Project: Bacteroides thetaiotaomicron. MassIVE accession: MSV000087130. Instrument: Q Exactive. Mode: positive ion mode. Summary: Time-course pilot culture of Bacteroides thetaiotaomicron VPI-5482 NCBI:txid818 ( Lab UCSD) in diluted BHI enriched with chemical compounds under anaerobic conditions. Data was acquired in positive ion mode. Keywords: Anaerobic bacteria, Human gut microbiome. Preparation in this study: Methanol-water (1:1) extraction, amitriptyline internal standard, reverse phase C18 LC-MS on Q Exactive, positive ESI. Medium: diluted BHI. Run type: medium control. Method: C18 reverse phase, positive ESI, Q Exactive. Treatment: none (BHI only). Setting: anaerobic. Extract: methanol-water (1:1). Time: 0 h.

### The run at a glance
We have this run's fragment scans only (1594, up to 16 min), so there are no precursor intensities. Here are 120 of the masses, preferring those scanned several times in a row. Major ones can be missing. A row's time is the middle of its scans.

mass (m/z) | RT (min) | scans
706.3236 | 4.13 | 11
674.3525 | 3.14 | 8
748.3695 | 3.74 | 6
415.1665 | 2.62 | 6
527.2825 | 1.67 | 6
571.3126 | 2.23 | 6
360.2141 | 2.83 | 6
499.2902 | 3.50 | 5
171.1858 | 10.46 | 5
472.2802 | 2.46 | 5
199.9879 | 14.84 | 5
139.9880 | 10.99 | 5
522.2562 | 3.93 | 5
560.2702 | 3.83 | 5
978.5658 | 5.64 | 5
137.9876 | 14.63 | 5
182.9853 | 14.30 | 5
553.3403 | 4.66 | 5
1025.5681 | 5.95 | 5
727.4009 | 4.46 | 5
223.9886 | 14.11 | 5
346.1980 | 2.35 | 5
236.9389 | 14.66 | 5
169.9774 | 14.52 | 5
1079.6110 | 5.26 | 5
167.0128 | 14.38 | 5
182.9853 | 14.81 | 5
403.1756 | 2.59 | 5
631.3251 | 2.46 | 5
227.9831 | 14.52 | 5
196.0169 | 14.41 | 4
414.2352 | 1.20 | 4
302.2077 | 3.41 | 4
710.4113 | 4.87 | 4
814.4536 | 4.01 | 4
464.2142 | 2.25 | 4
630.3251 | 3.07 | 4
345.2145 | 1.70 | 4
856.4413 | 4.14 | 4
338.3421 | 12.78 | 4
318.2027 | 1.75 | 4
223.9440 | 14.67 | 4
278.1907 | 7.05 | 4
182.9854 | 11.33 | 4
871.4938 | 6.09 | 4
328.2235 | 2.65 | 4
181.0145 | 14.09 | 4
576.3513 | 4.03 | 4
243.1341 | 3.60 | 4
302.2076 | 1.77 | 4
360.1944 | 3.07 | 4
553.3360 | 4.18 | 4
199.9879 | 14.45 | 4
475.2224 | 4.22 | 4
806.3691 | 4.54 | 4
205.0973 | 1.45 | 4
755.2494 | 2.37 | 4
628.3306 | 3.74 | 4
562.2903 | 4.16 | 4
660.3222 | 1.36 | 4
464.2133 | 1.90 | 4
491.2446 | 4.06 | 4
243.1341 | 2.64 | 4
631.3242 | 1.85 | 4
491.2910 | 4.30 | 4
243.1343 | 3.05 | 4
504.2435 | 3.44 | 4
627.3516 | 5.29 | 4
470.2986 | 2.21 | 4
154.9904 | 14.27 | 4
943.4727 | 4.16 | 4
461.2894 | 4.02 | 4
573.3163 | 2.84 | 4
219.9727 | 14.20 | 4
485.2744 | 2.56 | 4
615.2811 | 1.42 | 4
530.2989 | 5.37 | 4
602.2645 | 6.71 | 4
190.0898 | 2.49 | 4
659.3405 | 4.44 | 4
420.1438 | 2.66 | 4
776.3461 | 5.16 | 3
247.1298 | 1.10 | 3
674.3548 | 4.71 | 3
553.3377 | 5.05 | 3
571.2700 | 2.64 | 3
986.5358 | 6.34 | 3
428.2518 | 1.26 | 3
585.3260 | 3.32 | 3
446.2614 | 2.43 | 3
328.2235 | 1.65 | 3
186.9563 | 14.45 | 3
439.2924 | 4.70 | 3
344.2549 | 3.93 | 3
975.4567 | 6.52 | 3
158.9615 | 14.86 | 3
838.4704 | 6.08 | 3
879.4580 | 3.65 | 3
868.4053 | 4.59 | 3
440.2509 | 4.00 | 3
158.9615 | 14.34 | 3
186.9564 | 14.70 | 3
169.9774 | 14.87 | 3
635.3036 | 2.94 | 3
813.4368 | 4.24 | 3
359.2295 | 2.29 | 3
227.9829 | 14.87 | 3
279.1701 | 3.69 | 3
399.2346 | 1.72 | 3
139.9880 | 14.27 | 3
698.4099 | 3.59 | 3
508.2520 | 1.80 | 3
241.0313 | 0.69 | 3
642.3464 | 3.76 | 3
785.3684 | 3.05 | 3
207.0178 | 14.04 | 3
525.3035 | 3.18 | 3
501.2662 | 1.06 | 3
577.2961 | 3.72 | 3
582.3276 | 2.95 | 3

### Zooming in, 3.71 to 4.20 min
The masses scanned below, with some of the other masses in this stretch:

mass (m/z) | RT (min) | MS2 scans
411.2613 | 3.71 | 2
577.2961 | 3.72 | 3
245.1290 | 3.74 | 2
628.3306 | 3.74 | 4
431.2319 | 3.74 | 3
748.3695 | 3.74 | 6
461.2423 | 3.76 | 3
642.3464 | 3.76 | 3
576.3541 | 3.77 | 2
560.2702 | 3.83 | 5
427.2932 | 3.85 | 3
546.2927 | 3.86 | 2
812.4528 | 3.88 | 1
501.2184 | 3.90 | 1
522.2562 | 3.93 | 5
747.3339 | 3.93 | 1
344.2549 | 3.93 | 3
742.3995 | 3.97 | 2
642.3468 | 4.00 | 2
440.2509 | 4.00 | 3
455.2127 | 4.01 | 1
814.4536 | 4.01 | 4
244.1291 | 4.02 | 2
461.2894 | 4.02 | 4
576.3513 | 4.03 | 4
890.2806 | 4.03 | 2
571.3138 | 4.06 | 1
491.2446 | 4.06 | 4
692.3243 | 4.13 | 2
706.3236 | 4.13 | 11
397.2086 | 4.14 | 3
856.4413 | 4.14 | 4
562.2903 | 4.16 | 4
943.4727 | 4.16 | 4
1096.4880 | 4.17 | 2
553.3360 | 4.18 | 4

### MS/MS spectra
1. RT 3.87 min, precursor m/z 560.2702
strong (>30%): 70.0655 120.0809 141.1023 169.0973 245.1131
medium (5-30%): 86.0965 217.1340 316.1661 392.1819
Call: [M+H]+ of C27H37N5O8; probably CC(N)C(=O)N1CCCC1C(=O)NC(Cc1ccccc1)C(=O)N1CCCC1C(=O)NC(CCC(=O)O)C(=O)O or a near isomer. Class: Polypeptides.
Peaks:
  m/z 392.1819 C19H26N3O6+
  m/z 316.1661 C17H22N3O3+
  m/z 245.1131 C10H17N2O5+
  m/z 217.1340 C13H17N2O+
  m/z 169.0973 C8H13N2O2+
  m/z 141.1023 C7H13N2O+
  m/z 120.0809 C8H10N+
  m/z 86.0965 C5H12N+
  m/z 70.0655 C4H8N+

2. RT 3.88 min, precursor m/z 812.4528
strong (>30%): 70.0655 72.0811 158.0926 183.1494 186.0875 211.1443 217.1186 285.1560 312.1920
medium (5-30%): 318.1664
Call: Tentative composition C36H62N9O12+.
Peaks:
  m/z 318.1664 C13H24N3O6+
  m/z 312.1920 C15H26N3O4+
  m/z 285.1560 C12H21N4O4+
  m/z 217.1186 C9H17N2O4+
  m/z 211.1443 C11H19N2O2+
  m/z 186.0875 C7H12N3O3+
  m/z 183.1494 C10H19N2O+
  m/z 158.0926 C6H12N3O2+
  m/z 72.0811 C4H10N+
  m/z 70.0655 C4H8N+

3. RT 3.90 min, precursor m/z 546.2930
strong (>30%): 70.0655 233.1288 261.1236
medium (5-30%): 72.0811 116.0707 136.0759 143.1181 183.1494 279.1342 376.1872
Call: Tentatively CC(N)C(=O)NC(C(=O)N1CCCC1C(=O)NC(Cc1ccc(O)cc1)C(=O)N1CCCC1C(=O)O)C(C)C or a related isomer (C27H39N5O7, [M+H]+).
Peaks:
  m/z 376.1872 C19H26N3O5+
  m/z 279.1342 C14H19N2O4+
  m/z 261.1236 C14H17N2O3+
  m/z 233.1288 C13H17N2O2+
  m/z 183.1494 C10H19N2O+
  m/z 143.1181 C7H15N2O+
  m/z 136.0759 C8H10NO+
  m/z 116.0707 C5H10NO2+
  m/z 72.0811 C4H10N+
  m/z 70.0655 C4H8N+

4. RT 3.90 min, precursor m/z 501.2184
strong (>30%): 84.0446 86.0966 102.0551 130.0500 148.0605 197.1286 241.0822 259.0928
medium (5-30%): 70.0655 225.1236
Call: Ion C21H33N4O10+, likely [M+H]+ of C21H32N4O10; structure open.
Peaks:
  m/z 259.0928 C10H15N2O6+
  m/z 241.0822 C10H13N2O5+
  m/z 225.1236 C11H17N2O3+
  m/z 197.1286 C10H17N2O2+
  m/z 148.0605 C5H10NO4+
  m/z 130.0500 C5H8NO3+
  m/z 102.0551 C4H8NO2+
  m/z 86.0966 C5H12N+
  m/z 84.0446 C4H6NO+
  m/z 70.0655 C4H8N+
Chance of each structure for C21H32N4O10 [M+H]+:
  CC(C)CC(NC(=O)C1CCC(=O)N1)C(=O)NC(CCC(=O)O)C(=O)NC(CCC(=O)O)C(=O)O (in silico), p=0.13
  CCC(C)C(NC(=O)C1CCC(=O)N1)C(=O)NC(CCC(=O)O)C(=O)NC(CCC(=O)O)C(=O)O (in silico), p=0.05
  not listed, p=0.82

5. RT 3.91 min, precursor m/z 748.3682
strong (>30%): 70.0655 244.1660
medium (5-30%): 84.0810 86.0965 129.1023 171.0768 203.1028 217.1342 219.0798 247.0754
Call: Tentatively CSCCC(NC(=O)C(N)CCC(=O)O)C(=O)N1CCCC1C(=O)NC(Cc1ccccc1)C(=O)N1CCCC1C(=O)NC(CCCCN)C(=O)O or a related isomer (C35H53N7O9S, [M+H]+). This scan alone may not settle the call.
Peaks:
  m/z 244.1660 C11H22N3O3+
  m/z 217.1342 C13H17N2O+
  m/z 203.1028 C8H15N2O4+
  m/z 171.0768 C7H11N2O3+
  m/z 129.1023 C6H13N2O+
  m/z 86.0965 C5H12N+
  m/z 84.0810 C5H10N+
  m/z 70.0655 C4H8N+

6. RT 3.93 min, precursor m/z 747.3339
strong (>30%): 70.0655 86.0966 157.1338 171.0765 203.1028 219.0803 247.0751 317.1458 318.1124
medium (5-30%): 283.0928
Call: Fragments with one fitting formula: 171.0765 C7H11N2O3+, 157.1338 C8H17N2O+, 86.0966 C5H12N+, 70.0655 C4H8N+. No confident formula. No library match.

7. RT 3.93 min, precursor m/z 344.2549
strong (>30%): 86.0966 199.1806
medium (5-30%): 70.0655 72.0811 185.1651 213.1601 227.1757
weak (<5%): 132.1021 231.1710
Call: Tentatively Val-Leu-Ile, CCC(C)C(NC(=O)C(CC(C)C)NC(=O)C(N)C(C)C)C(=O)O or a related isomer (C17H33N3O4, [M+H]+).
Peaks:
  m/z 231.1710 C11H23N2O3+
  m/z 227.1757 C12H23N2O2+
  m/z 213.1601 C11H21N2O2+
  m/z 199.1806 C11H23N2O+
  m/z 185.1651 C10H21N2O+
  m/z 132.1021 C6H14NO2+
  m/z 86.0966 C5H12N+
  m/z 72.0811 C4H10N+
  m/z 70.0655 C4H8N+

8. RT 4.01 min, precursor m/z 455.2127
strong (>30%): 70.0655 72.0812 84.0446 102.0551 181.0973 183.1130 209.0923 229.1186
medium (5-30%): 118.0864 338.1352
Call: Ion C20H31N4O8+, likely [M+H]+ of C20H30N4O8; structure open.
Peaks:
  m/z 338.1352 C15H20N3O6+
  m/z 229.1186 C10H17N2O4+
  m/z 209.0923 C10H13N2O3+
  m/z 183.1130 C9H15N2O2+
  m/z 181.0973 C9H13N2O2+
  m/z 118.0864 C5H12NO2+
  m/z 102.0551 C4H8NO2+
  m/z 84.0446 C4H6NO+
  m/z 72.0812 C4H10N+
  m/z 70.0655 C4H8N+
Chance of each structure for C20H32N4O9 [M+H-H2O]+:
  CC(C)C(NC(=O)C(CCC(=O)O)NC(=O)C1CCCN1C(=O)C(N)CCC(=O)O)C(=O)O (in silico), p=0.10
  not listed, p=0.90

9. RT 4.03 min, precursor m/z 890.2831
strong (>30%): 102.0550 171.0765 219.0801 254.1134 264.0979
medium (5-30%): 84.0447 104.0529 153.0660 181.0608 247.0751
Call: Fragments with one fitting formula: 171.0765 C7H11N2O3+, 153.0660 C7H9N2O2+, 102.0550 C4H8NO2+, 84.0447 C4H6NO+. No confident formula. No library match.

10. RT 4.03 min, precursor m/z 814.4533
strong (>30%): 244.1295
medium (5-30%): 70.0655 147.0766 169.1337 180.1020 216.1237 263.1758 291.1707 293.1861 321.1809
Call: Fragments with one fitting formula: 169.1337 C9H17N2O+, 147.0766 C5H11N2O3+, 70.0655 C4H8N+. No confident formula. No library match.

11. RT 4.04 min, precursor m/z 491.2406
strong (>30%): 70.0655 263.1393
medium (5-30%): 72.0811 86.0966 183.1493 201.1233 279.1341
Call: Fragments with one fitting formula: 86.0966 C5H12N+, 72.0811 C4H10N+, 70.0655 C4H8N+. No confident formula. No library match.

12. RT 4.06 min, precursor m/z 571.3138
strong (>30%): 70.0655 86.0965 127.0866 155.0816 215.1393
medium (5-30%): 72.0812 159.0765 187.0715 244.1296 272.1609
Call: Fragments with one fitting formula: 159.0765 C6H11N2O3+, 155.0816 C7H11N2O2+, 127.0866 C6H11N2O+, 86.0965 C5H12N+, 72.0812 C4H10N+, 70.0655 C4H8N+. Formula candidates: C30H43N4O7+, score 0.17. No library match.

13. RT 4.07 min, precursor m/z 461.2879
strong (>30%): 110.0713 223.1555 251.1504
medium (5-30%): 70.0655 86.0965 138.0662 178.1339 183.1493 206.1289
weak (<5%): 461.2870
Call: Fragments with one fitting formula: 138.0662 C6H8N3O+, 110.0713 C5H8N3+, 86.0965 C5H12N+, 70.0655 C4H8N+. Formula candidates: C23H37N6O4+, score 0.35. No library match.

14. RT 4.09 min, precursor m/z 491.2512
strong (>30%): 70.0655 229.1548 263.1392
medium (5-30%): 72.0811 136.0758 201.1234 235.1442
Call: Ion C24H35N4O7+, likely [M+H]+ of C24H34N4O7; structure open.
Peaks:
  m/z 263.1392 C14H19N2O3+
  m/z 235.1442 C13H19N2O2+
  m/z 229.1548 C11H21N2O3+
  m/z 201.1234 C9H17N2O3+
  m/z 136.0758 C8H10NO+
  m/z 72.0811 C4H10N+
  m/z 70.0655 C4H8N+
Chance of each structure for C24H34N4O7 [M+H]+:
  CC(C)C(NC(=O)C(N)CCC(=O)O)C(=O)N1CCCC1C(=O)NC(Cc1ccccc1)C(=O)O (in silico), p=0.10
  CCC(C)C(NC(=O)C(N)CC(=O)O)C(=O)N1CCCC1C(=O)NC(Cc1ccccc1)C(=O)O, p=0.05
  CC(C)C(N)C(=O)NC(CCC(=O)O)C(=O)N1CCCC1C(=O)NC(Cc1ccccc1)C(=O)O (in silico), p=0.04
  not listed, p=0.81

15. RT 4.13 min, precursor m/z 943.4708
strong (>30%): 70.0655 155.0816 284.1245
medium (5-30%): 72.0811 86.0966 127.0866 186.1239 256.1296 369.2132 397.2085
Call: Ion C40H67N10O16+, likely [M+H]+ of C40H66N10O16; structure open.
Peaks:
  m/z 284.1245 C12H18N3O5+
  m/z 256.1296 C11H18N3O4+
  m/z 186.1239 C8H16N3O2+
  m/z 155.0816 C7H11N2O2+
  m/z 127.0866 C6H11N2O+
  m/z 86.0966 C5H12N+
  m/z 72.0811 C4H10N+
  m/z 70.0655 C4H8N+

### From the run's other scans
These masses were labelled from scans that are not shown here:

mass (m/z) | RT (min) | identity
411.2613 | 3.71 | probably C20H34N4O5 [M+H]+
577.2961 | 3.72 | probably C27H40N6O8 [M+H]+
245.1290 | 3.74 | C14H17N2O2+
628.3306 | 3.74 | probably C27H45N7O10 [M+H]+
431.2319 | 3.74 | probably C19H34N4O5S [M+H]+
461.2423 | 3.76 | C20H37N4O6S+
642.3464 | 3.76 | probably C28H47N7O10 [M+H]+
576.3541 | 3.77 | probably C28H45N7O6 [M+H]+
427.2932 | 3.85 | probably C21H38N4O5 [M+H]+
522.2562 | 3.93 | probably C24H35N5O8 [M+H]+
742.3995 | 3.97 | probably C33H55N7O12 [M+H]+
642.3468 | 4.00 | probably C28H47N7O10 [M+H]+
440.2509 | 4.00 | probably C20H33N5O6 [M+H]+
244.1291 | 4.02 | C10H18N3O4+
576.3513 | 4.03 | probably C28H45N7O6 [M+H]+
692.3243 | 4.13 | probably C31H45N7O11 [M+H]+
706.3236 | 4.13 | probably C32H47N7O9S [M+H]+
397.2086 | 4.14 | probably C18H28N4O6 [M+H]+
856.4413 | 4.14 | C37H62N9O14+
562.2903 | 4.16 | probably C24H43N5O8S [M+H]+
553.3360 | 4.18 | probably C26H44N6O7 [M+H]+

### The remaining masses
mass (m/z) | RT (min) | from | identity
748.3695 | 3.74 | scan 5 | tentatively CSCCC(NC(=O)C(N)CCC(=O)O)C(=O)N1CCCC1C(=O)NC(Cc1ccccc1)C(=O)N1CCCC1C(=O)NC(CCCCN)C(=O)O or an isomer, C35H53N7O9S [M+H]+
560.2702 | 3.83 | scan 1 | likely CC(N)C(=O)N1CCCC1C(=O)NC(Cc1ccccc1)C(=O)N1CCCC1C(=O)NC(CCC(=O)O)C(=O)O or an isomer, C27H37N5O8 [M+H]+
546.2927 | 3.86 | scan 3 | tentatively CC(N)C(=O)NC(C(=O)N1CCCC1C(=O)NC(Cc1ccc(O)cc1)C(=O)N1CCCC1C(=O)O)C(C)C or an isomer, C27H39N5O7 [M+H]+
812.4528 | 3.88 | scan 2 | tentatively C36H62N9O12+
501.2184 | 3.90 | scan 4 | probably C21H32N4O10 [M+H]+
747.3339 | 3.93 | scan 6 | not assigned
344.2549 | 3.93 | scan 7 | tentatively Val-Leu-Ile or an isomer, C17H33N3O4 [M+H]+
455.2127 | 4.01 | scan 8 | probably C20H30N4O8 [M+H]+
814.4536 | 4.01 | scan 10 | not assigned
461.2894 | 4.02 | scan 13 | not assigned
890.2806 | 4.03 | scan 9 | not assigned
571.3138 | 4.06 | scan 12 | not assigned
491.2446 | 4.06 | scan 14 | probably C24H34N4O7 [M+H]+
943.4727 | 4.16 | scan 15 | probably C40H66N10O16 [M+H]+
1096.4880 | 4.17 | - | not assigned